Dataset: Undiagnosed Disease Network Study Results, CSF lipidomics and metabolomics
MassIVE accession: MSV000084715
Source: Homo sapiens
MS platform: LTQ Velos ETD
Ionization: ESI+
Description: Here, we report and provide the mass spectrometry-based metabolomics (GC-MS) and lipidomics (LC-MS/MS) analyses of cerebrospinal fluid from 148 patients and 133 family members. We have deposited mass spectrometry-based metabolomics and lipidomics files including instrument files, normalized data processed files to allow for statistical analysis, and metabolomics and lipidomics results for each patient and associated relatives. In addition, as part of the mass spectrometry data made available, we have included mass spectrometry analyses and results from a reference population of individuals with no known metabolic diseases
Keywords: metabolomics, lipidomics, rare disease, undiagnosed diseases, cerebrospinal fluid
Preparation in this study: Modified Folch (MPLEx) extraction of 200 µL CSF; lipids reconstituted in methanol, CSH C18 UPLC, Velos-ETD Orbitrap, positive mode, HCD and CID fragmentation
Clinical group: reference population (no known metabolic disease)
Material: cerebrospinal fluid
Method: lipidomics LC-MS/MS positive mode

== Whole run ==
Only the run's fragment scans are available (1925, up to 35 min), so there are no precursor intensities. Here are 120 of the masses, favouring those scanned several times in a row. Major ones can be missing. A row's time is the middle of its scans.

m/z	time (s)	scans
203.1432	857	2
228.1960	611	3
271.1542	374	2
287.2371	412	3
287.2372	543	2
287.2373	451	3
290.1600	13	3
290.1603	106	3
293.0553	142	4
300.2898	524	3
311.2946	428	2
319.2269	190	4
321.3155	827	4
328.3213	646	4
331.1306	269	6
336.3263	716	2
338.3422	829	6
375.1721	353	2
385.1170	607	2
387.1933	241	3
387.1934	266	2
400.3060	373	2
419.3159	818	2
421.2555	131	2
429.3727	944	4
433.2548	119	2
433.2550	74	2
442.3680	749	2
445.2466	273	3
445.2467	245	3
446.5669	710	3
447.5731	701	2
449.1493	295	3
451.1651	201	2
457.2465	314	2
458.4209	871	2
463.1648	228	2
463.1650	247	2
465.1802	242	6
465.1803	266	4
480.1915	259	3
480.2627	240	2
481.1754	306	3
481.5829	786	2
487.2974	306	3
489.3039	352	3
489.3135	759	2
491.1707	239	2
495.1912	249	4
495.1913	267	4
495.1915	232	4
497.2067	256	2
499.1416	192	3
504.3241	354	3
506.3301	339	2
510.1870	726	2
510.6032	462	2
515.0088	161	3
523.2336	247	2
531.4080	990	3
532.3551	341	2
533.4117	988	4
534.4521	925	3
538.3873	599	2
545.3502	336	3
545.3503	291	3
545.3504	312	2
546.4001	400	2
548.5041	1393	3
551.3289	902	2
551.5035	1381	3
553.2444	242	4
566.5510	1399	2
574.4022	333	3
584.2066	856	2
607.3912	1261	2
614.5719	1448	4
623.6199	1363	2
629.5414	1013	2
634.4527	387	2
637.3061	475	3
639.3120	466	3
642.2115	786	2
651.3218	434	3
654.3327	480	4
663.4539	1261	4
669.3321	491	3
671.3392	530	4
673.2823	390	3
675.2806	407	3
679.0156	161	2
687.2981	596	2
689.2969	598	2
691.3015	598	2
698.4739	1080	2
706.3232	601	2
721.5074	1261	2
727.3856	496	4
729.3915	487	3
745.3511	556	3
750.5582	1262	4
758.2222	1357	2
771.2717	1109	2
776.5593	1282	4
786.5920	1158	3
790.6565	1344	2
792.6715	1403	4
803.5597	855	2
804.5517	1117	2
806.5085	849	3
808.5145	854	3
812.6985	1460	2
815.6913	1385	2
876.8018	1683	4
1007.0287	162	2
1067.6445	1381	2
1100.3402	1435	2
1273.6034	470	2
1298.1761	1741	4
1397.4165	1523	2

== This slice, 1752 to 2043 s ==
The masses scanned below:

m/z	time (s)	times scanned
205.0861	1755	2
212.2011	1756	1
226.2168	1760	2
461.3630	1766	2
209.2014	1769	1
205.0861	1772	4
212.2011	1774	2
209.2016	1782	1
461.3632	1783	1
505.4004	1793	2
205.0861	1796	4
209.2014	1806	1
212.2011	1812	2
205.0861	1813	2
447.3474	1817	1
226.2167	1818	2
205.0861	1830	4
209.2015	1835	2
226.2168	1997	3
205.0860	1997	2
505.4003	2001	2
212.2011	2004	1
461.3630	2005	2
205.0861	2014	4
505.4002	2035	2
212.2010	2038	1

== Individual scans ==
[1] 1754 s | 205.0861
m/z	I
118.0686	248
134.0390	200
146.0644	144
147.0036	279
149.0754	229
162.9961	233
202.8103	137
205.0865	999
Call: Ion formula probably C12H13O3+. A better scan would help confirm this.

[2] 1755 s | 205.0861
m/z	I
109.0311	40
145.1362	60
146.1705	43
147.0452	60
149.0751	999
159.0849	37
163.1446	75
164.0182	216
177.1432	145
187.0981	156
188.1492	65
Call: Ion formula probably C12H13O3+. A better scan would help confirm this. Some main peaks are unassigned, so the spectrum may be mixed.

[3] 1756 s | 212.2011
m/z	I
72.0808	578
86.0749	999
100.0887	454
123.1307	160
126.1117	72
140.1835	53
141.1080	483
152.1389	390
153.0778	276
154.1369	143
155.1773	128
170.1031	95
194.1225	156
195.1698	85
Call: Ion formula probably C13H26NO+.

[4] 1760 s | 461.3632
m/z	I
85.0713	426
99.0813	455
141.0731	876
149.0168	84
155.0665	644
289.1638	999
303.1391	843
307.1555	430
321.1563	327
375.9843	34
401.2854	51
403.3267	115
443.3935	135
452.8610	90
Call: Ion formula probably C29H49O4+. A better scan would help confirm this. Some main peaks are unassigned, so the spectrum may be mixed.

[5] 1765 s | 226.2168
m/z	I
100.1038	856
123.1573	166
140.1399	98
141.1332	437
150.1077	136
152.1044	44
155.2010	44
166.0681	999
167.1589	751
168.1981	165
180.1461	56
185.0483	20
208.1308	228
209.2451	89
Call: Ion formula probably C14H28NO+. A better scan would help confirm this. Some main peaks are unassigned, so the spectrum may be mixed.

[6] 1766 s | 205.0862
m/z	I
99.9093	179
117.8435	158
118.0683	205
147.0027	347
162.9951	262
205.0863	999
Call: Ion formula probably C12H13O3+.

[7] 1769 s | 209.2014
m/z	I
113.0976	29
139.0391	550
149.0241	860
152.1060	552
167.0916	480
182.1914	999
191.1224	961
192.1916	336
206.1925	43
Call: Ion formula probably C13H25N2+.

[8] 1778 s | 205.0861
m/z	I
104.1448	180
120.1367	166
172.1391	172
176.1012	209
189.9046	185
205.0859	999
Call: Ion formula probably C12H13O3+.

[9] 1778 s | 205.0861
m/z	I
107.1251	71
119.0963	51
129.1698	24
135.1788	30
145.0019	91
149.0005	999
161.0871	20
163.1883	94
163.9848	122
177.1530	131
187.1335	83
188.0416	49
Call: Ion formula probably C12H13O3+. A better scan would help confirm this. Some main peaks are unassigned, so the spectrum may be mixed.

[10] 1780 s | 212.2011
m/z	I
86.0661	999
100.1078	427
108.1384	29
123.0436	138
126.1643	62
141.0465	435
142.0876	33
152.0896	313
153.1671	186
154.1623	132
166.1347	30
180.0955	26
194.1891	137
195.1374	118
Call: Ion formula probably C13H26NO+. Some main peaks are unassigned, so the spectrum may be mixed.

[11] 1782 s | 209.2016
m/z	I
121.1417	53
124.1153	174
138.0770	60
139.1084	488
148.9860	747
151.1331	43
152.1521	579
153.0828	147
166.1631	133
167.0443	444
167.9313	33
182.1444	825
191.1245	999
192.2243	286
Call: The ion is C13H25N2+. A better scan would help confirm this.

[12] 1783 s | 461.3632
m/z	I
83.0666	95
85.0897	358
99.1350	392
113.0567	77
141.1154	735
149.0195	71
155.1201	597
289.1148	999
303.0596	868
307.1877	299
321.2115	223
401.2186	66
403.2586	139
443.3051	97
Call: Ion formula probably C29H49O4+. A better scan would help confirm this. Some main peaks are unassigned, so the spectrum may be mixed.

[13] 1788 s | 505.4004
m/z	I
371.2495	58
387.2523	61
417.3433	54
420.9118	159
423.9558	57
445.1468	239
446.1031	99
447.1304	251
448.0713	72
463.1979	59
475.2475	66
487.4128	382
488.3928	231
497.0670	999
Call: Ion formula probably C30H53N2O4+. A better scan would help confirm this.

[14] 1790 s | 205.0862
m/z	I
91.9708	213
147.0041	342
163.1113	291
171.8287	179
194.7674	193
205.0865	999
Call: Ion formula probably C12H13O3+. A better scan would help confirm this.

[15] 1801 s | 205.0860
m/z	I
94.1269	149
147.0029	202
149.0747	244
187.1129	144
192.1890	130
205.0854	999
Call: Ion formula probably C12H13O3+. A better scan would help confirm this.

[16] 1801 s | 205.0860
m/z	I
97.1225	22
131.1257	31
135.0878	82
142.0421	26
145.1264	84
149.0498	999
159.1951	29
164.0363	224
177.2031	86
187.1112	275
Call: Likely siloxane background ion. A better scan would help confirm this. Estimated probability 0.93.

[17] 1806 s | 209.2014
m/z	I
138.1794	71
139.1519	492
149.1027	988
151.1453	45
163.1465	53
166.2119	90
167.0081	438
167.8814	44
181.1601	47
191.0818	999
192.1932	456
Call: Likely siloxane background ion. A better scan would help confirm this. Estimated probability 0.93.

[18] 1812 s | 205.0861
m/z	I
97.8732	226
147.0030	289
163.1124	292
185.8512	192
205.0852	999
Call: Ion formula probably C12H13O3+.

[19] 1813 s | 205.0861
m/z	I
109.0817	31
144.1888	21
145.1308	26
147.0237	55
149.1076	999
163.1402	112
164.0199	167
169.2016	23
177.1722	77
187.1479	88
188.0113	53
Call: Ion formula probably C12H13O3+. A better scan would help confirm this. Some main peaks are unassigned, so the spectrum may be mixed.

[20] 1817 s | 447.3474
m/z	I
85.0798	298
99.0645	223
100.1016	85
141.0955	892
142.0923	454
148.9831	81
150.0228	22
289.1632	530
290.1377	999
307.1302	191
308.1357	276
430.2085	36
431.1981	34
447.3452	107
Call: Ion formula probably C28H47O4+. A better scan would help confirm this. Some main peaks are unassigned, so the spectrum may be mixed.

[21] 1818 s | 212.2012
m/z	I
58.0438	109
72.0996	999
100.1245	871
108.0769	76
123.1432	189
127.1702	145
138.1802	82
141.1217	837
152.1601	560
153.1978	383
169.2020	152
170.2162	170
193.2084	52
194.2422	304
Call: Ion formula probably C13H26NO+.

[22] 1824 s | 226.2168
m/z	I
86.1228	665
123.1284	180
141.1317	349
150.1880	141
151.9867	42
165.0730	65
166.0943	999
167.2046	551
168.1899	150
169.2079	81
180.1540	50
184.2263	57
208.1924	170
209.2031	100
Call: Ion formula probably C14H28NO+. A better scan would help confirm this.

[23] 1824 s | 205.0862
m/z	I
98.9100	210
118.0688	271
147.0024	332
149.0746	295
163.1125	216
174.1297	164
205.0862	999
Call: The ion is C12H13O3+. A better scan would help confirm this.

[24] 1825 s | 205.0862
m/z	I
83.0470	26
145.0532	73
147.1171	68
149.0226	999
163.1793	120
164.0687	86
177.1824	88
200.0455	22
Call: The ion is C12H13O3+. A better scan would help confirm this.

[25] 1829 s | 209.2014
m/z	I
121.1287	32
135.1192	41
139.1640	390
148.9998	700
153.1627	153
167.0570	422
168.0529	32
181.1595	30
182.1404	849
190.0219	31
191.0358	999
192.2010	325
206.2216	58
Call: The ion is C13H25N2+. A better scan would help confirm this.

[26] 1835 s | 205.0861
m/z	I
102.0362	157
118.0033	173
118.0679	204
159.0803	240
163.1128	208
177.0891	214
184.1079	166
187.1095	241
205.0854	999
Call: Ion formula probably C12H13O3+.

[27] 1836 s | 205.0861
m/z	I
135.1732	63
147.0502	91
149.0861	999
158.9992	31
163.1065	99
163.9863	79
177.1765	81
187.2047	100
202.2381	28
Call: Ion formula probably C12H13O3+. A better scan would help confirm this. Some main peaks are unassigned, so the spectrum may be mixed.

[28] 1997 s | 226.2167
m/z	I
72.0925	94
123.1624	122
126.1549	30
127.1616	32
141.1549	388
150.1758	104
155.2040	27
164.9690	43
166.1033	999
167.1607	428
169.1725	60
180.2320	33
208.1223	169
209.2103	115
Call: Ion formula probably C14H28NO+. A better scan would help confirm this.

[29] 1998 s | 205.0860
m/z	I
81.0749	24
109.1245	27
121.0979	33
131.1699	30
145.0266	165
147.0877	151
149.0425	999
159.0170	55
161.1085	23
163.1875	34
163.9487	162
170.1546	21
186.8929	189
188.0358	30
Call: The ion is C12H13O3+. A better scan would help confirm this. Some main peaks are unassigned, so the spectrum may be mixed.

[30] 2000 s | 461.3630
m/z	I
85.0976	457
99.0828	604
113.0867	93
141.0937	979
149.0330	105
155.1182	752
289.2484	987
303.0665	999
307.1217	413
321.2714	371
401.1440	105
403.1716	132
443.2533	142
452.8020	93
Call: Ion formula probably C29H49O4+. This ion alone may not settle the call. Some main peaks are unassigned, so the spectrum may be mixed.

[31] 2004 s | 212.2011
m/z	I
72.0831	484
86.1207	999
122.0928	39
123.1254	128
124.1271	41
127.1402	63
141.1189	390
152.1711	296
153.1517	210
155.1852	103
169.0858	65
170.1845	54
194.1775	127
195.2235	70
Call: Ion formula probably C13H26NO+. Some main peaks are unassigned, so the spectrum may be mixed.

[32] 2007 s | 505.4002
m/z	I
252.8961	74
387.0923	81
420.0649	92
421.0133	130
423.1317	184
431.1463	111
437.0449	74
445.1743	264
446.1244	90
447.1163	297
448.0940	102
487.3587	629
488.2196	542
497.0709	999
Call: Ion formula probably C30H53N2O4+. A better scan would help confirm this. Some main peaks are unassigned, so the spectrum may be mixed.

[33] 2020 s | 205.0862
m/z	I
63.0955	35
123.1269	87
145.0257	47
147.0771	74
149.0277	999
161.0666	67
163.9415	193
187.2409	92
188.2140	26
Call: Ion formula probably C12H13O3+. A better scan would help confirm this. Some main peaks are unassigned, so the spectrum may be mixed.

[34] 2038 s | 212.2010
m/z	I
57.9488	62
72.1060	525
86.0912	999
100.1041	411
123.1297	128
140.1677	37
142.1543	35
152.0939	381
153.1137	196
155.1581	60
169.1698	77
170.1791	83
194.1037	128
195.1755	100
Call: Ion formula probably C13H26NO+. Some main peaks are unassigned, so the spectrum may be mixed.

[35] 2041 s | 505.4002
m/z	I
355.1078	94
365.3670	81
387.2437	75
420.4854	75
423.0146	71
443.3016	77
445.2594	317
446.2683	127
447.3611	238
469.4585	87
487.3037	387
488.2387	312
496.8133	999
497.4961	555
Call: Ion formula probably C30H53N2O4+. A better scan would help confirm this. Some main peaks are unassigned, so the spectrum may be mixed.

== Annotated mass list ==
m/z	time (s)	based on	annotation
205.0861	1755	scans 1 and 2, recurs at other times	tentatively C12H13O3+ (perhaps background, or a peak's tail)
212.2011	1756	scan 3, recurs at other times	tentatively C13H26NO+ (perhaps background, or a peak's tail)
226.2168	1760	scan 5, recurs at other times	tentatively C14H28NO+ (the spectrum may be mixed) (perhaps background, or a peak's tail)
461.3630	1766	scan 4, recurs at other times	tentatively C29H49O4+ (the spectrum may be mixed) (perhaps background, or a peak's tail)
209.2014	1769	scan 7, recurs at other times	tentatively C13H25N2+ (perhaps background, or a peak's tail)
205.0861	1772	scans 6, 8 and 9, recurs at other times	tentatively C12H13O3+ (perhaps background, or a peak's tail)
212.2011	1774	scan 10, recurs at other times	tentatively C13H26NO+ (the spectrum may be mixed) (perhaps background, or a peak's tail)
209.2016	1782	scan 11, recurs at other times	probably C13H25N2+ (perhaps background, or a peak's tail)
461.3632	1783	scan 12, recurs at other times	tentatively C29H49O4+ (the spectrum may be mixed) (perhaps background, or a peak's tail)
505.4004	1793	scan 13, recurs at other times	tentatively C30H53N2O4+ (perhaps background, or a peak's tail)
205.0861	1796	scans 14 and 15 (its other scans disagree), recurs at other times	tentatively C12H13O3+ (perhaps background, or a peak's tail)
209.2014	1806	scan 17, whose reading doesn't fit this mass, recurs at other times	not assigned (perhaps background, or a peak's tail)
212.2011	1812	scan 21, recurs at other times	tentatively C13H26NO+ (perhaps background, or a peak's tail)
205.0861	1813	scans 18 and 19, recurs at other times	tentatively C12H13O3+ (perhaps background, or a peak's tail)
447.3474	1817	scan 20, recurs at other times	tentatively C28H47O4+ (the spectrum may be mixed) (perhaps background, or a peak's tail)
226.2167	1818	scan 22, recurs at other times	tentatively C14H28NO+ (perhaps background, or a peak's tail)
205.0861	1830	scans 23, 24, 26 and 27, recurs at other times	probably C12H13O3+ (perhaps background, or a peak's tail)
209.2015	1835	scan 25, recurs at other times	probably C13H25N2+ (perhaps background, or a peak's tail)
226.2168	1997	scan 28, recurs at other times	tentatively C14H28NO+ (perhaps background, or a peak's tail)
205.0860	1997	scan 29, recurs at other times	probably C12H13O3+ (the spectrum may be mixed) (perhaps background, or a peak's tail)
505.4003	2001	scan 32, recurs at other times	tentatively C30H53N2O4+ (the spectrum may be mixed) (perhaps background, or a peak's tail)
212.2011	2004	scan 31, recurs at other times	tentatively C13H26NO+ (the spectrum may be mixed) (perhaps background, or a peak's tail)
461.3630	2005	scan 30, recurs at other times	tentatively C29H49O4+ (the spectrum may be mixed) (perhaps background, or a peak's tail)
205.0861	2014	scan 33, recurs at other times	tentatively C12H13O3+ (the spectrum may be mixed) (perhaps background, or a peak's tail)
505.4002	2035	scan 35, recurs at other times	tentatively C30H53N2O4+ (the spectrum may be mixed) (perhaps background, or a peak's tail)
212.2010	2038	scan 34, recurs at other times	tentatively C13H26NO+ (the spectrum may be mixed) (perhaps background, or a peak's tail)